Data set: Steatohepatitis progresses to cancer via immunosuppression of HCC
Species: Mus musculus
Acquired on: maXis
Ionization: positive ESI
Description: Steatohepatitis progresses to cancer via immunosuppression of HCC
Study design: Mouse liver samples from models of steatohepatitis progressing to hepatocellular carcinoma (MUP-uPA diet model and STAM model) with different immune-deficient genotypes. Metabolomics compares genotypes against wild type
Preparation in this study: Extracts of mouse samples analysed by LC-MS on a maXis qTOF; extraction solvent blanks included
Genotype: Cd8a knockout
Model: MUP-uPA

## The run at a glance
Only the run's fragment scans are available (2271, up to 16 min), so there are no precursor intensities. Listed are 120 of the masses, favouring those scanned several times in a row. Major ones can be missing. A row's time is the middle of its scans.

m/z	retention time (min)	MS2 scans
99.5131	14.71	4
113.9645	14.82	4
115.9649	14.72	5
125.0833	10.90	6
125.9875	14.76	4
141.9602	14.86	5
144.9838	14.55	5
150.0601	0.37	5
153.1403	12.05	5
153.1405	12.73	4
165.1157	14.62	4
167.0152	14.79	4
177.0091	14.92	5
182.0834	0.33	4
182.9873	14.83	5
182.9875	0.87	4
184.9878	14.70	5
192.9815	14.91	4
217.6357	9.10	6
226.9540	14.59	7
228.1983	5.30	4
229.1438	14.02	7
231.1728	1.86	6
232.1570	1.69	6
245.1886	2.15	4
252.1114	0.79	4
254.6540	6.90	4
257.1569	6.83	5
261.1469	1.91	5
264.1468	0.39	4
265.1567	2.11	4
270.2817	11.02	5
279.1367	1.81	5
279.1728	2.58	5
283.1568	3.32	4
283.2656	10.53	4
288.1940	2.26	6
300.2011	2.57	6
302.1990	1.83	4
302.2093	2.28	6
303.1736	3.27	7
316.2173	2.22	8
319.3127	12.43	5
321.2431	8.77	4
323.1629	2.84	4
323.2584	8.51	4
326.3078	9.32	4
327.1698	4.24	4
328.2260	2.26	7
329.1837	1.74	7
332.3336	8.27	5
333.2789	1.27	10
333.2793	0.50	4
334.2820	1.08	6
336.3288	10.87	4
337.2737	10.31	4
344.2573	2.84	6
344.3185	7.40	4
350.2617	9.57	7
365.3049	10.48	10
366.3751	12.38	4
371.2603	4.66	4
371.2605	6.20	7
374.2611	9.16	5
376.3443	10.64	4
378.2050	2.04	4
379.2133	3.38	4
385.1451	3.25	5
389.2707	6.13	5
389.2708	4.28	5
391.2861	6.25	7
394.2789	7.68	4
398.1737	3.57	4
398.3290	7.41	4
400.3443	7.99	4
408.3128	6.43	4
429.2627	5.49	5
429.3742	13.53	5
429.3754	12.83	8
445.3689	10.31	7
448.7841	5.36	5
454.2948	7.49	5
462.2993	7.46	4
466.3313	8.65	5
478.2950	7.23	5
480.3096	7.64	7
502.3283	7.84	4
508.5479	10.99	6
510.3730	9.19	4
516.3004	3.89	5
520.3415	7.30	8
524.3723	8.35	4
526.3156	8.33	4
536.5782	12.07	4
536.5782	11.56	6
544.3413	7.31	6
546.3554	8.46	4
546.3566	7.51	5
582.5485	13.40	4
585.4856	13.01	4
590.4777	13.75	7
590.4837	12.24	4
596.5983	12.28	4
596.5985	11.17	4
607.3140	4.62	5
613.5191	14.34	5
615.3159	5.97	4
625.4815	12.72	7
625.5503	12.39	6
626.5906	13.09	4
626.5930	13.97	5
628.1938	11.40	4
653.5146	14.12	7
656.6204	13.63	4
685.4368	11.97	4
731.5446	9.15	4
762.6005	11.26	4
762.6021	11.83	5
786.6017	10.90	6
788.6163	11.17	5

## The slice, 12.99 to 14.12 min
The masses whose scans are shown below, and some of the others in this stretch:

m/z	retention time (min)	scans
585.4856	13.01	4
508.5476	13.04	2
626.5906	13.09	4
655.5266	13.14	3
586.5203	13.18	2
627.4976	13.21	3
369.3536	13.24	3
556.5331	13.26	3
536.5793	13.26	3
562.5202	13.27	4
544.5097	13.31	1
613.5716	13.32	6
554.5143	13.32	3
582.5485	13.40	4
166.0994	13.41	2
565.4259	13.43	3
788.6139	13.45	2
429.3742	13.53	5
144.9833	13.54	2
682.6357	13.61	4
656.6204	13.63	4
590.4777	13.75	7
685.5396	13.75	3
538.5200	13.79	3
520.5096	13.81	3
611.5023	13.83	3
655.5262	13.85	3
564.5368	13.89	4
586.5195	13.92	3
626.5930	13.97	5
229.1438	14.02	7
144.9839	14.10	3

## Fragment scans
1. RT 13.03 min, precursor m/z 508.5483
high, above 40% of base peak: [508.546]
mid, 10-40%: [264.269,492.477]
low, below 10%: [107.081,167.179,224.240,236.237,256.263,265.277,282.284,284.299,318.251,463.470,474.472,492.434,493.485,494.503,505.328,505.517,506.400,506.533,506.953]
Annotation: Tentative composition C34H70NO+. This scan alone may not settle the call.

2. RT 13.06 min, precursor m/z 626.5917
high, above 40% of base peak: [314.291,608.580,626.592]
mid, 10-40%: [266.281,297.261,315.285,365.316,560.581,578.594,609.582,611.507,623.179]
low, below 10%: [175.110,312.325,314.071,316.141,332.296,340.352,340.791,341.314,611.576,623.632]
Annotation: Tentative composition C42H76NO2+. This scan alone may not settle the call.

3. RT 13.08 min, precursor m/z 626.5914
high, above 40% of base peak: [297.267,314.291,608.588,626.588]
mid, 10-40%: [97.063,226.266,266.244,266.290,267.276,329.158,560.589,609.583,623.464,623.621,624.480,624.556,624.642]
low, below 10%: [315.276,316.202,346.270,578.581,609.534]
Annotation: Tentative composition C42H76NO2+. This scan alone may not settle the call.

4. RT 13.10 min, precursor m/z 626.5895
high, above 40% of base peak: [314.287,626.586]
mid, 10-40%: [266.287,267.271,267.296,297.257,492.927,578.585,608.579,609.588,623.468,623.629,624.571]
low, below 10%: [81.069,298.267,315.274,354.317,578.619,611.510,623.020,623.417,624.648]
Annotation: Tentative composition C42H76NO2+.

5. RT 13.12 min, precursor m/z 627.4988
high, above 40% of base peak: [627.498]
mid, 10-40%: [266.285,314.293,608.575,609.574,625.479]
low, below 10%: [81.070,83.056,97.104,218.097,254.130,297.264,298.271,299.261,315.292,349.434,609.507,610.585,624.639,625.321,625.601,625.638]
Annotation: Tentative composition C40H67O5+. This scan alone may not settle the call.

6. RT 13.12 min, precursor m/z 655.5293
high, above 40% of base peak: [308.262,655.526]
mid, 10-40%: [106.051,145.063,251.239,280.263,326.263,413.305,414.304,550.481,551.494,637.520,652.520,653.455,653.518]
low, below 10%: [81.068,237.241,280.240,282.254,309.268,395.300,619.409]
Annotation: Ion C37H71N2O7+, likely [M+H]+ of C37H70N2O7; structure open. (p = 0.75).
Assigned peaks: 655.526 = precursor | 637.520 = C37H69N2O6+ | 550.481 = C34H64NO4+ | 413.305 = C22H41N2O5+ | 395.300 = C20H43O7+ | 280.263 = C18H34NO+ | 251.239 = C17H31O+ | 145.063 = C10H9O+ | 106.051 = C3H8NO3+ | 81.068 = C6H9+
Ranked candidates for C37H70N2O7 [M+H]+: CC(C)CCCCCCCCCCCC(=O)OC(CCCCCCCCCCCC(C)C)CC(=O)NCC(=O)NC(CO)C(=O)O 38% | NAGlySer 15:0/17:0, CCCCCCCCCCCCCCC(=O)OC(CCCCCCCC)CCCCCCCC(=O)NCC(=O)NC(CO)C(=O)O 8% | CCCC(C)CCCCCCCCCC(CC(=O)NCC(=O)NC(CO)C(=O)O)OC(=O)CCCCCCCCCCCC(C)C 5% | CCCCCCCCCCCCCCCC(=O)OC(CCCCCCCCCCCCCC)C(=O)NCC(=O)NC(CO)C(=O)O 4% | none of these 45%

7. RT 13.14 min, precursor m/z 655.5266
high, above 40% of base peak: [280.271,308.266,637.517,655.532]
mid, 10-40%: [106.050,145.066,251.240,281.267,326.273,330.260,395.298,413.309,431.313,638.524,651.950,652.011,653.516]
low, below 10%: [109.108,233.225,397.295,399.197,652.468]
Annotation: Tentative composition C37H71N2O7+.

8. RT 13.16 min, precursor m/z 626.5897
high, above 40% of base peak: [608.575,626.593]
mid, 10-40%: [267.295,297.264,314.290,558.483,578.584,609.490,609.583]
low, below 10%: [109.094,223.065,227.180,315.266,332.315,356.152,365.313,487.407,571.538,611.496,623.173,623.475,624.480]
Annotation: Tentative composition C42H76NO2+.

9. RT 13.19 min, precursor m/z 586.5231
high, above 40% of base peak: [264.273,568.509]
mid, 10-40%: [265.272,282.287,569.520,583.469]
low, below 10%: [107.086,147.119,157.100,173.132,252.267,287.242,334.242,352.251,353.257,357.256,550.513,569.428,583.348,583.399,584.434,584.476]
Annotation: Tentative composition C38H68NO3+.

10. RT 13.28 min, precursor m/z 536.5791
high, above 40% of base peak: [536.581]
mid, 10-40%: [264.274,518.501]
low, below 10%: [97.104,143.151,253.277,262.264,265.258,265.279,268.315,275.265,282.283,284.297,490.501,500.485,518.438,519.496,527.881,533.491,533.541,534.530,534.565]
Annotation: Tentative composition C36H74NO+. This scan alone may not settle the call.

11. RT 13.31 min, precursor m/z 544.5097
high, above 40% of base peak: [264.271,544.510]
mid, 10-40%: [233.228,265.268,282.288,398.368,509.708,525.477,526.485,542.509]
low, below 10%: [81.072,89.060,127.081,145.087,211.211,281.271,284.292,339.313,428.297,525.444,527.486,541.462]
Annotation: Composition C36H66NO2+; not identified further. (p = 0.92). Likely class: Sphingolipids.
Assigned peaks: 544.510 = precursor | 527.486 = C36H63O2+ | 284.292 = C18H38NO+ | 264.271 = C18H34N+ | 233.228 = C17H29+

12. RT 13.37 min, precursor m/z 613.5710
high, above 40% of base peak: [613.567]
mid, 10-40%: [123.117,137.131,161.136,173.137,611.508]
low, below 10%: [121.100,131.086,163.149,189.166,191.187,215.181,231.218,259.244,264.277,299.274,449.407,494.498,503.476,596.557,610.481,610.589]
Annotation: By mass alone: 163.149 C12H19+, 123.117 C9H15+.

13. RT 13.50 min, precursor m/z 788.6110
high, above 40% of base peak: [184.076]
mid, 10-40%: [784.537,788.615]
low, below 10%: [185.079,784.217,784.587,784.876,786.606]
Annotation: Tentatively the lipid PC 36:1 (C44H86NO8P, [M+H]+). This scan alone may not settle the call. (p = 0.66).
Assigned peaks: 788.615 = precursor | 184.076 = C12H10NO+

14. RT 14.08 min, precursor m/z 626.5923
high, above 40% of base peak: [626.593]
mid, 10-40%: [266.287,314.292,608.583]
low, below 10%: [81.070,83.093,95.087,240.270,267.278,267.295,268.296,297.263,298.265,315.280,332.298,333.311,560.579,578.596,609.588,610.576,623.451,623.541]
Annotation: Precursor loses H2O to 608.583. By mass alone: 95.087 C7H11+, 81.070 C6H9+.

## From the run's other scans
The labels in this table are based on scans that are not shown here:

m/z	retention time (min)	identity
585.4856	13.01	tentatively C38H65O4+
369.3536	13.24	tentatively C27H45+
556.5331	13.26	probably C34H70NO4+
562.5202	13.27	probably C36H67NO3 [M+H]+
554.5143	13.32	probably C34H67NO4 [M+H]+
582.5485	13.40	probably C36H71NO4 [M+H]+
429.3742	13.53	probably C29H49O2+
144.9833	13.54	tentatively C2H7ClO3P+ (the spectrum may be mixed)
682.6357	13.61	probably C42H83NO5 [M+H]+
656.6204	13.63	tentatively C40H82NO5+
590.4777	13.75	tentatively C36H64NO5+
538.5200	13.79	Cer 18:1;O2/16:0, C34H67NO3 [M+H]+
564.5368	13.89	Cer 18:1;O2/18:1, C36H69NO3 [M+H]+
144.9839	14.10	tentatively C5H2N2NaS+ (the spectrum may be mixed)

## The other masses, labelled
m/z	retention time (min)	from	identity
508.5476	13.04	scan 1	tentatively C34H70NO+
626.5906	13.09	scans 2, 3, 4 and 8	tentatively C42H76NO2+
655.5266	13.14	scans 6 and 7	probably C37H70N2O7 [M+H]+
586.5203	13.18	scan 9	tentatively C38H68NO3+
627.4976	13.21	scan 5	tentatively C40H67O5+
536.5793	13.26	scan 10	tentatively C36H74NO+
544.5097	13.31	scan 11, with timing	probably [M+H-H2O]+ of the molecule that gives 562.5202 (C36H67NO3)
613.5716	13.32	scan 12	unknown
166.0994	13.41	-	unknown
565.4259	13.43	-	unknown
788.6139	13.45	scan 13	tentatively PC 36:1, C44H86NO8P [M+H]+
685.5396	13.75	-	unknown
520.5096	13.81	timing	probably [M+H-H2O]+ of the molecule that gives 538.5200 (Cer 18:1;O2/16:0)
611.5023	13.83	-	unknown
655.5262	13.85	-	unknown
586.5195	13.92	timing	probably [M+Na]+ of the molecule that gives 564.5368 (Cer 18:1;O2/18:1)
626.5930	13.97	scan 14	unknown
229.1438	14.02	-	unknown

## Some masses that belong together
- At 13.27 min, 2 masses probably come from one molecule, C36H67NO3: 562.5202 [M+H]+ and 544.5097 [M+H-H2O]+.
- At 13.79 min, 2 masses probably come from one molecule, Cer 18:1;O2/16:0 (C34H67NO3): 538.5200 [M+H]+ and 520.5096 [M+H-H2O]+.
- At 13.89 min, 2 masses probably come from one molecule, Cer 18:1;O2/18:1 (C36H69NO3): 564.5368 [M+H]+ and 586.5195 [M+Na]+.